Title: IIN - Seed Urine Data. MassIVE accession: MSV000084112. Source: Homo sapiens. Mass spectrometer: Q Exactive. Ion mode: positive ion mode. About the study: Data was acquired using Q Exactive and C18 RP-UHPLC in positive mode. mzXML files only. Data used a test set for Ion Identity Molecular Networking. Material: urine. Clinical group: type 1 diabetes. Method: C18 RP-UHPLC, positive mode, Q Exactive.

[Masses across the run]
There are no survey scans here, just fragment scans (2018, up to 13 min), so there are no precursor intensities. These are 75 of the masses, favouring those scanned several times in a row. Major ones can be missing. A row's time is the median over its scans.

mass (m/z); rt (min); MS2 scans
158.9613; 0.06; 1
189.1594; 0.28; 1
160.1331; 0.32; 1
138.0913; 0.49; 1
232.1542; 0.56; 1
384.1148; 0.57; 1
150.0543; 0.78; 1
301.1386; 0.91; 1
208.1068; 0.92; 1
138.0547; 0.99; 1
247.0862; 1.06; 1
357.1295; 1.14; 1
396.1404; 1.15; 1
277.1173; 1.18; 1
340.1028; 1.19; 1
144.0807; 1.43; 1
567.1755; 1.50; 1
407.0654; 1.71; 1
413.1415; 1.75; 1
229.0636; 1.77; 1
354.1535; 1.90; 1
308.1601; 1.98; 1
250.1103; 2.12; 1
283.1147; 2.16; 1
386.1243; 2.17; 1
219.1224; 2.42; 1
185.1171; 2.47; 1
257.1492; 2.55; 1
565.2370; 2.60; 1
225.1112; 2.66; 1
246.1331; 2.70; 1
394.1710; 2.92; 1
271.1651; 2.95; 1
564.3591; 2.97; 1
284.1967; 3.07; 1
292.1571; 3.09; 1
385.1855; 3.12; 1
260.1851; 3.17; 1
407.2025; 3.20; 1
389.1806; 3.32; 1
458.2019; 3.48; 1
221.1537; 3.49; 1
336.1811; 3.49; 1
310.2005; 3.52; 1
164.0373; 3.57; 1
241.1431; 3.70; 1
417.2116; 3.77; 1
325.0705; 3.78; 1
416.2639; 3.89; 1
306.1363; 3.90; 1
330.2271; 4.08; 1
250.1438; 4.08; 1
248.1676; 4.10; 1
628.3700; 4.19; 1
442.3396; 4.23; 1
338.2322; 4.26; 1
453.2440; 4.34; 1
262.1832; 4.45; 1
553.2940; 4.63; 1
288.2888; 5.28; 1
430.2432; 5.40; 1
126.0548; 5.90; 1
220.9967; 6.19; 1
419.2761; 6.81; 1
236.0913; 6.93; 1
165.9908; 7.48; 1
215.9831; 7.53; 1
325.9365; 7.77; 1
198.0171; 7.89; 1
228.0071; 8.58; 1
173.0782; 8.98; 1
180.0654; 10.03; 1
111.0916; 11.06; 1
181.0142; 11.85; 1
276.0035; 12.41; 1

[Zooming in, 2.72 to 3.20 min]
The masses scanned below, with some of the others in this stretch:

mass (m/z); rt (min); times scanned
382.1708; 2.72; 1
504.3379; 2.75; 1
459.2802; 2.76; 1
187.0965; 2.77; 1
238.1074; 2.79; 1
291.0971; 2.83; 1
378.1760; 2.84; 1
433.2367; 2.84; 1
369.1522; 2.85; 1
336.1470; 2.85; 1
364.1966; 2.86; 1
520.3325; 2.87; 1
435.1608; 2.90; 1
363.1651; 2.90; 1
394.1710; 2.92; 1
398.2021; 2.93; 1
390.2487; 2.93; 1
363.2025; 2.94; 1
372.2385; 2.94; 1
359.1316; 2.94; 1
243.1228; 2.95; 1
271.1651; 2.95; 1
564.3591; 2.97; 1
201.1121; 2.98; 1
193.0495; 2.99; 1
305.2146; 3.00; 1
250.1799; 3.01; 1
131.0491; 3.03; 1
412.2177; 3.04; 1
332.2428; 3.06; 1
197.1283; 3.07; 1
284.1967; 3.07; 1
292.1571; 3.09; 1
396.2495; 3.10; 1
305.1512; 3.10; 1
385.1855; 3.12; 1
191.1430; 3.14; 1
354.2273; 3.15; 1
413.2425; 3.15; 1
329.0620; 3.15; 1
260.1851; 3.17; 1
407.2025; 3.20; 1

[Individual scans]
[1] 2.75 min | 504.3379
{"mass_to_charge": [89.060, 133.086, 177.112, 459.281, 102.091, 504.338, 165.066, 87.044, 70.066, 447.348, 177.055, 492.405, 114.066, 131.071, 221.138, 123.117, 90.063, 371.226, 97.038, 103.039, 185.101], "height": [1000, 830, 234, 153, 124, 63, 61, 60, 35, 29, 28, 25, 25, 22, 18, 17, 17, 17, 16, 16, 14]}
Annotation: Tentatively CCOCCOCCOCCOCCOCCOCCOCCOCCOCCOCCO (C22H46O11, [M+NH4]+). Estimated probability 0.63.
Peak formulas, by exact mass: 504.338 precursor; 459.281 C20H43O11+ loss of C2H7N; 177.112 C8H17O4+; 133.086 C6H13O3+; 89.060 C4H9O2+; 87.044 C4H7O2+
Candidates for C22H46O11 [M+NH4]+, with the chance of each: CCOCCOCCOCCOCCOCCOCCOCCOCCOCCOCCO 0.63; OCCOCCOCCOCCOCCCCOCCOCCOCCOCCOCCO 0.03; other 0.34

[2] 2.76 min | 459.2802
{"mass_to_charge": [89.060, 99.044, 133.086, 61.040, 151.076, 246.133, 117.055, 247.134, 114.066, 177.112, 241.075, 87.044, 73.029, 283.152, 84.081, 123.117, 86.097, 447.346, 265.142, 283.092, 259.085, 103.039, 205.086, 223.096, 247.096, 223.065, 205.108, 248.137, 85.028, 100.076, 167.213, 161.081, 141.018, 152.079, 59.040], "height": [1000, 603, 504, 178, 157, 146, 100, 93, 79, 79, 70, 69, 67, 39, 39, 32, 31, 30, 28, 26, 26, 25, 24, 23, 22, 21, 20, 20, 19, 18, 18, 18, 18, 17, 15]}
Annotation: Likely decaethylene glycol, OCCOCCOCCOCCOCCOCCOCCOCCOCCOCCO (C20H42O11, [M+H]+). Estimated probability 0.73.
Peak formulas, by exact mass: 247.134 C15H19O3+; 177.112 C8H17O4+ from *CCOCCOCCOCCO; 151.076 C9H11O2+; 133.086 C6H13O3+ from *CCOCCOCCO; 117.055 C5H9O3+; 99.044 C5H7O2+; 89.060 C4H9O2+ from *CCOCCO; 87.044 C4H7O2+; 73.029 C3H5O2+
Candidates for C20H42O11 [M+H]+, with the chance of each: decaethylene glycol, OCCOCCOCCOCCOCCOCCOCCOCCOCCOCCO 0.73; other 0.27

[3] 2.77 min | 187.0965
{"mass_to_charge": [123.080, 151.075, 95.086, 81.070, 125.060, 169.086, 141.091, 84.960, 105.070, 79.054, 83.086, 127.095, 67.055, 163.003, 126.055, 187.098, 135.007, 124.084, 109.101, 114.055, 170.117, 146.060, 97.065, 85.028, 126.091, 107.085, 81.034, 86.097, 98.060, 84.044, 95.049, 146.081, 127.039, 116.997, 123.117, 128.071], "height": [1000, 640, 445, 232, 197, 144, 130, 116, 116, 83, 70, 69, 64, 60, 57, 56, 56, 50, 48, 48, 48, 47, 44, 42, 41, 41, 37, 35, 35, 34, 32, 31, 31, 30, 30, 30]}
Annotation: C9H15O4+; most likely C9H14O4 as [M+H]+. No structure assigned. Estimated probability 0.79.
Peak formulas, by exact mass: 187.098 precursor; 169.086 C9H13O3+ loss of H2O; 151.075 C9H11O2+ loss of 2 H2O; 141.091 C8H13O2+ loss of CH2O2; 125.060 C7H9O2+ loss of C2H6O2; 123.080 C8H11O+ loss of CH2O2 + H2O; 109.101 C8H13+ loss of CH2O4; 107.085 C8H11+ loss of CH4O4; 105.070 C8H9+; 97.065 C6H9O+ loss of C3H6O3; 95.086 C7H11+ loss of C2H4O4; 85.028 C4H5O2+; 83.086 C6H11+; 81.070 C6H9+; 79.054 C6H7+; 67.055 C5H7+

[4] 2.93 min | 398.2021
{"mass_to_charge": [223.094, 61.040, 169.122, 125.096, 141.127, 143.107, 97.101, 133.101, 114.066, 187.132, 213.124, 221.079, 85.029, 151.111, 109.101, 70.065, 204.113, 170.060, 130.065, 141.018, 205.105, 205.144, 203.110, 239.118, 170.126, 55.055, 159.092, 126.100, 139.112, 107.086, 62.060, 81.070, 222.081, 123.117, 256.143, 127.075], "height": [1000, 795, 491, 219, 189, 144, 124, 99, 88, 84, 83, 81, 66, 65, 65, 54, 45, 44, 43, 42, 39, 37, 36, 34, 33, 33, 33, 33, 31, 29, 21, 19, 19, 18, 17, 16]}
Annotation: C16H32NO10+; most likely C16H28O10 as [M+NH4]+. No structure assigned. Some main peaks are unassigned, so the spectrum may be mixed.

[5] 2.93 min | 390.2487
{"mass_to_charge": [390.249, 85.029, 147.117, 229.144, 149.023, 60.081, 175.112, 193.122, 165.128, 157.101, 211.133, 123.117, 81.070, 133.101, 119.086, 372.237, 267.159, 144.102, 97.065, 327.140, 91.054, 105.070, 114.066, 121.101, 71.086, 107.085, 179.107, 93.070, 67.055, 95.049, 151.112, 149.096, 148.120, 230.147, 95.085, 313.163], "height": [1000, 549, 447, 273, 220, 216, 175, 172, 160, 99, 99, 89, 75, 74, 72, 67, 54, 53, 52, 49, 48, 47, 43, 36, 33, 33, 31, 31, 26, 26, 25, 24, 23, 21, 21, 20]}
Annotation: C19H36NO7+; most likely C19H35NO7 as [M+H]+. No structure assigned. Estimated probability 0.97.
Peak formulas, by exact mass: 390.249 precursor; 372.237 C19H34NO6+ loss of H2O; 229.144 C12H21O4+; 211.133 C12H19O3+; 193.122 C12H17O2+; 179.107 C11H15O2+; 175.112 C12H15O+; 165.128 C11H17O+; 157.101 C12H13+; 151.112 C10H15O+; 149.096 C10H13O+; 149.023 C8H5O3+; 147.117 C11H15+; 144.102 C7H14NO2+; 133.101 C10H13+; 123.117 C9H15+; 121.101 C9H13+; 119.086 C9H11+; 107.085 C8H11+; 105.070 C8H9+; 97.065 C6H9O+; 95.049 C6H7O+; 93.070 C7H9+; 91.054 C7H7+; 85.029 C4H5O2+; 81.070 C6H9+; 71.086 C5H11+; 67.055 C5H7+; 60.081 C3H10N+

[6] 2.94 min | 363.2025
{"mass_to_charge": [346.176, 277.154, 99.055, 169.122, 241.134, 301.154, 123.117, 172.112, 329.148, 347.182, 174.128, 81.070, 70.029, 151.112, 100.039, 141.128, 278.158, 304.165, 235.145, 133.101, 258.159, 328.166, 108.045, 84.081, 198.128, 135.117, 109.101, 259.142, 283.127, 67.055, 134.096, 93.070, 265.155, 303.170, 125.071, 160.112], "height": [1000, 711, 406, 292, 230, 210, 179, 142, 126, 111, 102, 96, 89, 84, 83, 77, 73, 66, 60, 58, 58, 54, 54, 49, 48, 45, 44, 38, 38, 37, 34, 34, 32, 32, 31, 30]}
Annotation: Tentative composition C18H27N4O4+. Estimated probability 0.59.
Peak formulas, by exact mass: 346.176 C18H24N3O4+ loss of NH3; 328.166 C18H22N3O3+ loss of H2O + NH3; 304.165 C16H22N3O3+ loss of C2H5NO; 301.154 C17H21N2O3+ loss of CH6N2O; 277.154 C15H21N2O3+ loss of C3H6N2O; 258.159 C15H20N3O+; 241.134 C15H17N2O+; 235.145 C13H19N2O2+; 198.128 C14H16N+; 174.128 C12H16N+; 172.112 C12H14N+; 169.122 C10H17O2+; 151.112 C10H15O+; 141.128 C9H17O+; 135.117 C10H15+; 133.101 C10H13+; 123.117 C9H15+; 109.101 C8H13+; 108.045 C6H6NO+; 100.039 C4H6NO2+; 99.055 C4H7N2O+; 84.081 C5H10N+; 81.070 C6H9+; 70.029 C3H4NO+

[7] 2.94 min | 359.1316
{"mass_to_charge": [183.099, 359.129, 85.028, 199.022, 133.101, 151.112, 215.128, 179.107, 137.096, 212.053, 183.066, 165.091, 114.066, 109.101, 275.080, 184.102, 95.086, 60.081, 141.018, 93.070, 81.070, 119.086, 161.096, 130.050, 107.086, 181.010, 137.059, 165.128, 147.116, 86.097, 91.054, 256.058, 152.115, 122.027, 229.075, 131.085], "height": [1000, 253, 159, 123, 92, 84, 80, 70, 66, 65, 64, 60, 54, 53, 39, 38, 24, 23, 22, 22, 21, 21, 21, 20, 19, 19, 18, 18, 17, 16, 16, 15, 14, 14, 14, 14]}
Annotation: C14H24NaO9+; most likely C14H24O9 as [M+Na]+. No structure assigned. Estimated probability 0.93.
Peak formulas, by exact mass: 359.129 precursor; 215.128 C11H19O4+; 199.022 C6H8NaO6+; 183.099 C8H16NaO3+; 183.066 C9H11O4+; 179.107 C11H15O2+; 165.091 C10H13O2+; 151.112 C10H15O+; 137.096 C9H13O+; 133.101 C10H13+; 109.101 C8H13+; 85.028 C4H5O2+

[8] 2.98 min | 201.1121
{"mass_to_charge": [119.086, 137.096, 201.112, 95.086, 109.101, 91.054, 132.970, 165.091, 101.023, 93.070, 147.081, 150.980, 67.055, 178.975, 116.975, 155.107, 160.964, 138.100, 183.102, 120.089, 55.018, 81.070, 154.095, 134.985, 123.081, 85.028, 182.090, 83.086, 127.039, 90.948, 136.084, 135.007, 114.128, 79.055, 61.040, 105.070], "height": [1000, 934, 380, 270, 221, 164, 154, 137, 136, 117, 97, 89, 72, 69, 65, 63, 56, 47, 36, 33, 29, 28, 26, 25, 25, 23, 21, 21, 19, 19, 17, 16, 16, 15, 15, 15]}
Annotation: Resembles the [M+H]+ spectrum of Azelaic acid (O=C(O)CCCCCCCC(=O)O, m/z 189.1121); the precursor differs by +C. Formula C10H16O4, [M+H]+. Treat the relationship as a lead only.
Peak formulas, by exact mass: 201.112 precursor; 183.102 C10H15O3+ loss of H2O; 165.091 C10H13O2+ loss of 2 H2O; 155.107 C9H15O2+ loss of CH2O2; 147.081 C10H11O+ loss of 3 H2O; 137.096 C9H13O+ loss of CH2O2 + H2O; 123.081 C8H11O+ loss of C2H6O3; 119.086 C9H11+; 109.101 C8H13+ loss of C2H4O4; 105.070 C8H9+; 95.086 C7H11+; 93.070 C7H9+; 91.054 C7H7+; 85.028 C4H5O2+; 83.086 C6H11+; 81.070 C6H9+; 79.055 C6H7+; 67.055 C5H7+; 55.018 C3H3O+

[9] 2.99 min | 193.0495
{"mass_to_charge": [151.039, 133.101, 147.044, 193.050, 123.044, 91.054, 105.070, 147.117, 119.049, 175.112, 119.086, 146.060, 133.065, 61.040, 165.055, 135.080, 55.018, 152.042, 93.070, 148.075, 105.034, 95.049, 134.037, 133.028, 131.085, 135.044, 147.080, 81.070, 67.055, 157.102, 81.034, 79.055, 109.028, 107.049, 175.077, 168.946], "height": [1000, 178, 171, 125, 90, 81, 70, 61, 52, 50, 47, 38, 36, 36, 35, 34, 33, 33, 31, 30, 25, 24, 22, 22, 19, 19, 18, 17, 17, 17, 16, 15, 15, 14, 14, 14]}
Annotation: C10H9O4+; most likely C10H8O4 as [M+H]+. No structure assigned. Estimated probability 0.82.
Peak formulas, by exact mass: 193.050 precursor; 151.039 C8H7O3+ loss of C2H2O; 147.044 C9H7O2+ loss of CH2O2; 123.044 C7H7O2+ loss of C3H2O2; 119.049 C8H7O+ loss of C2H2O3; 105.070 C8H9+ loss of C2O4; 91.054 C7H7+

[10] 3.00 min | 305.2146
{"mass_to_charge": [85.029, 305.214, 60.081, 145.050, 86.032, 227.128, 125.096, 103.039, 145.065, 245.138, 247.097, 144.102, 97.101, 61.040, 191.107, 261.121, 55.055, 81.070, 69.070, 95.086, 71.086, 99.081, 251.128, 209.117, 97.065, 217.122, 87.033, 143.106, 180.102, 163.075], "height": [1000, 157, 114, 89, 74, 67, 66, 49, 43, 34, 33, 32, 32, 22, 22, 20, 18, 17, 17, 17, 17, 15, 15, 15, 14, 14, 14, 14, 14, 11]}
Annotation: A weak lead: CAR 8:0;O, C15H29NO5, [M+H]+. The selected precursor is its M+1 isotope peak. Estimated probability 0.52.

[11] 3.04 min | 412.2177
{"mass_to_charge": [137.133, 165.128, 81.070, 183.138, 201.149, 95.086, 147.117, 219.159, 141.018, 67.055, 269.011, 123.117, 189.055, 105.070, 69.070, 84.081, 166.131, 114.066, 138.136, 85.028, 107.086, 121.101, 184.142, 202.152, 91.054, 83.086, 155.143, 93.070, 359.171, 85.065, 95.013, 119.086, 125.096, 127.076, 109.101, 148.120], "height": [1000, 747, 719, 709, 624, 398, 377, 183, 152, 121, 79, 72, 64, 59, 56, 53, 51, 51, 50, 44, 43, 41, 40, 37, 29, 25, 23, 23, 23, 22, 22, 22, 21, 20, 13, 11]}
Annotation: C17H34NO10+; most likely C17H30O10 as [M+NH4]+. No structure assigned. Estimated probability 0.99.
Peak formulas, by exact mass: 219.159 C11H23O4+; 201.149 C11H21O3+; 189.055 C11H9O3+; 183.138 C11H19O2+; 165.128 C11H17O+; 147.117 C11H15+; 141.018 C6H5O4+; 137.133 C10H17+; 123.117 C9H15+; 121.101 C9H13+; 107.086 C8H11+; 105.070 C8H9+; 95.086 C7H11+; 85.028 C4H5O2+; 81.070 C6H9+; 69.070 C5H9+; 67.055 C5H7+

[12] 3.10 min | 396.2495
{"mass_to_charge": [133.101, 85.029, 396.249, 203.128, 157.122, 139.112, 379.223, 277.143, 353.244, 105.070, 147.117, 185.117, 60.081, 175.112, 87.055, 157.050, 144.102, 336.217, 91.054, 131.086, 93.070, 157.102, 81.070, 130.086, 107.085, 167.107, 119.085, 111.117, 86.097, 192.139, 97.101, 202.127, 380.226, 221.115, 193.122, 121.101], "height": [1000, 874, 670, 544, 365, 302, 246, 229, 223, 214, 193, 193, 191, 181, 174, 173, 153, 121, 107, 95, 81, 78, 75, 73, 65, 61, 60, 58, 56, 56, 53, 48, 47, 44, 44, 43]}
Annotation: Best formula C20H33N3O5 as [M+H]+; not identified further.
Peak formulas, by exact mass: 396.249 precursor; 379.223 C20H31N2O5+ loss of NH3; 353.244 C19H33N2O4+ loss of HNCO; 336.217 C19H30NO4+ loss of CH4N2O; 277.143 C16H21O4+; 203.128 C10H19O4+; 193.122 C12H17O2+; 192.139 C12H18NO+; 185.117 C10H17O3+; 175.112 C12H15O+; 167.107 C10H15O2+; 157.122 C9H17O2+; 157.050 C7H9O4+; 147.117 C11H15+; 144.102 C7H14NO2+; 139.112 C9H15O+; 133.101 C10H13+; 131.086 C10H11+; 130.086 C6H12NO2+; 121.101 C9H13+; 119.085 C9H11+; 111.117 C8H15+; 107.085 C8H11+; 105.070 C8H9+; 97.101 C7H13+; 93.070 C7H9+; 91.054 C7H7+; 87.055 C3H7N2O+; 86.097 C5H12N+; 85.029 C4H5O2+; 81.070 C6H9+; 60.081 C3H10N+

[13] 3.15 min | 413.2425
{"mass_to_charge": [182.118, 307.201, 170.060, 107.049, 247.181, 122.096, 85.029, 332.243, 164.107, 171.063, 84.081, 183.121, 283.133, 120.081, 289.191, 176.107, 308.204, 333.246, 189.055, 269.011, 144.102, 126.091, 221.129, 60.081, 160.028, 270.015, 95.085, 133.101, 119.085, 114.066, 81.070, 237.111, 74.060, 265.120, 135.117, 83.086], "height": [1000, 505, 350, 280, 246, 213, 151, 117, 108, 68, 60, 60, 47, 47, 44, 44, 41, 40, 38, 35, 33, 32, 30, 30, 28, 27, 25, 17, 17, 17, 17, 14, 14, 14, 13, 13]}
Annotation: Tentative composition C24H33N2O4+. Estimated probability 0.79.
Peak formulas, by exact mass: 307.201 C17H27N2O3+; 289.191 C17H25N2O2+; 283.133 C18H19O3+; 247.181 C15H23N2O+; 182.118 C10H16NO2+; 176.107 C11H14NO+; 170.060 C11H8NO+; 164.107 C10H14NO+; 122.096 C8H12N+; 120.081 C8H10N+; 107.049 C7H7O+; 85.029 C4H5O2+; 84.081 C5H10N+

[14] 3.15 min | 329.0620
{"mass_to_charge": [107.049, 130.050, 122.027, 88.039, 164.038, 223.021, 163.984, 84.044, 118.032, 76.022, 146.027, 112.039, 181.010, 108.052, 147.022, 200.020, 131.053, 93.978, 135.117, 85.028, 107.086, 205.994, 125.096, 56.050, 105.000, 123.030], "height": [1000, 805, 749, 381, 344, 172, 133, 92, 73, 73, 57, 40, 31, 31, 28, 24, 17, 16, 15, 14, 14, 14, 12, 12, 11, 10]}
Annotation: C13H17N2O4S2+; most likely C13H16N2O4S2 as [M+H]+. No structure assigned. Estimated probability 0.98. Likely class: Carboxylic acids and derivatives.
Peak formulas, by exact mass: 223.021 C6H11N2O3S2+; 164.038 C5H10NO3S+; 163.984 C4H6NO2S2+; 146.027 C5H8NO2S+; 130.050 C5H8NO3+; 122.027 C3H8NO2S+; 118.032 C4H8NOS+; 107.049 C7H7O+; 88.039 C3H6NO2+; 84.044 C4H6NO+; 76.022 C2H6NS+

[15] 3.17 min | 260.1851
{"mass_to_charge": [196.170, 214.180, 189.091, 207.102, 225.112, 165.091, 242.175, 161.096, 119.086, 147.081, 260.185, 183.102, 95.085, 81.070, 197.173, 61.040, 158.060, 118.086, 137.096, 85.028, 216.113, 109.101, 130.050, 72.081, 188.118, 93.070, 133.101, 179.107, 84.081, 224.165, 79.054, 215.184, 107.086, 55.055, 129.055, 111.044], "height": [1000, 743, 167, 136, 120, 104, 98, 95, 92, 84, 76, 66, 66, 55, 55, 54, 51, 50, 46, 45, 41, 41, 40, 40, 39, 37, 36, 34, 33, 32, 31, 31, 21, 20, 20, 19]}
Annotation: The ion is C13H26NO4+. Estimated probability 1.00.
Peak formulas, by exact mass: 260.185 precursor; 242.175 C13H24NO3+ loss of H2O; 214.180 C12H24NO2+ loss of CH2O2; 196.170 C12H22NO+ loss of CH2O2 + H2O; 183.102 C10H15O3+; 165.091 C10H13O2+; 161.096 C11H13O+; 147.081 C10H11O+; 137.096 C9H13O+; 130.050 C5H8NO3+; 119.086 C9H11+; 118.086 C5H12NO2+; 109.101 C8H13+; 95.085 C7H11+; 85.028 C4H5O2+; 81.070 C6H9+; 72.081 C4H10N+

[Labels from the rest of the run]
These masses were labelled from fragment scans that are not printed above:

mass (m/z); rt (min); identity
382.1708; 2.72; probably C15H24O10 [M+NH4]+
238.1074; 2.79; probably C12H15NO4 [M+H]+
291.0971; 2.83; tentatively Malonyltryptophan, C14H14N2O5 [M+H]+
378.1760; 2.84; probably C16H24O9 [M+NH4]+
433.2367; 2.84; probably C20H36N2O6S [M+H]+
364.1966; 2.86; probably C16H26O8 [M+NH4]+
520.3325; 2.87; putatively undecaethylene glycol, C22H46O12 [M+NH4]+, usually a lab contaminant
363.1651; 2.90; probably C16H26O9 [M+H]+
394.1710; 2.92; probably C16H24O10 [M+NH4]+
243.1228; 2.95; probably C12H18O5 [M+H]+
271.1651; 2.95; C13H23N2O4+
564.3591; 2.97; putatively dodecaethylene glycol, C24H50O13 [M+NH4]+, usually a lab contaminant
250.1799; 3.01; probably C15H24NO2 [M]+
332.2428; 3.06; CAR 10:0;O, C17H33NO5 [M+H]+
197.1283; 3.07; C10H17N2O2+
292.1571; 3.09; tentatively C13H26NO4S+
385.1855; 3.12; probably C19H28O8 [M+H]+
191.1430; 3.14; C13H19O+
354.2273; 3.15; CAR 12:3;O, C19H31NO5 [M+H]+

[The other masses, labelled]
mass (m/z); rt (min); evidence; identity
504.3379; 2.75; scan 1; tentatively CCOCCOCCOCCOCCOCCOCCOCCOCCOCCOCCO, C22H46O11 [M+NH4]+, usually a lab contaminant
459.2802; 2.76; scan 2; likely decaethylene glycol, C20H42O11 [M+H]+, usually a lab contaminant
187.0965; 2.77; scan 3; probably C9H14O4 [M+H]+
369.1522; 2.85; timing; probably [M+Na]+ of the molecule that gives 364.1966 (C16H26O8)
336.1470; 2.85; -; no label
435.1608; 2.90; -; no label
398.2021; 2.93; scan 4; probably C16H28O10 [M+NH4]+ (the spectrum may be mixed)
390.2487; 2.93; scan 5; probably C19H35NO7 [M+H]+
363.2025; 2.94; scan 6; tentatively C18H27N4O4+
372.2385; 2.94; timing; probably [M+H-H2O]+ of the molecule that gives 390.2487 (C19H35NO7)
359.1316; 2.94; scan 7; probably C14H24O9 [M+Na]+
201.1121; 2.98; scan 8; probably C10H16O4 [M+H]+
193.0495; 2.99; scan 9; probably C10H8O4 [M+H]+
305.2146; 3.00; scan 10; perhaps an isotope peak of C15H30NO5+
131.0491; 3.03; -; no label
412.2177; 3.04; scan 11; probably C17H30O10 [M+NH4]+
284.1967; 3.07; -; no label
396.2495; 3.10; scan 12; probably C20H33N3O5 [M+H]+
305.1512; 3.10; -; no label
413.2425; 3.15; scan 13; tentatively C24H33N2O4+
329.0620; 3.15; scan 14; probably C13H16N2O4S2 [M+H]+
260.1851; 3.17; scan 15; C13H26NO4+
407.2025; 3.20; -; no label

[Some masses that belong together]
- At 2.86 min, 2 masses probably come from one molecule, C16H26O8: 364.1966 [M+NH4]+ and 369.1522 [M+Na]+.
- At 2.93 min, 2 masses probably come from one molecule, C19H35NO7: 390.2487 [M+H]+ and 372.2385 [M+H-H2O]+.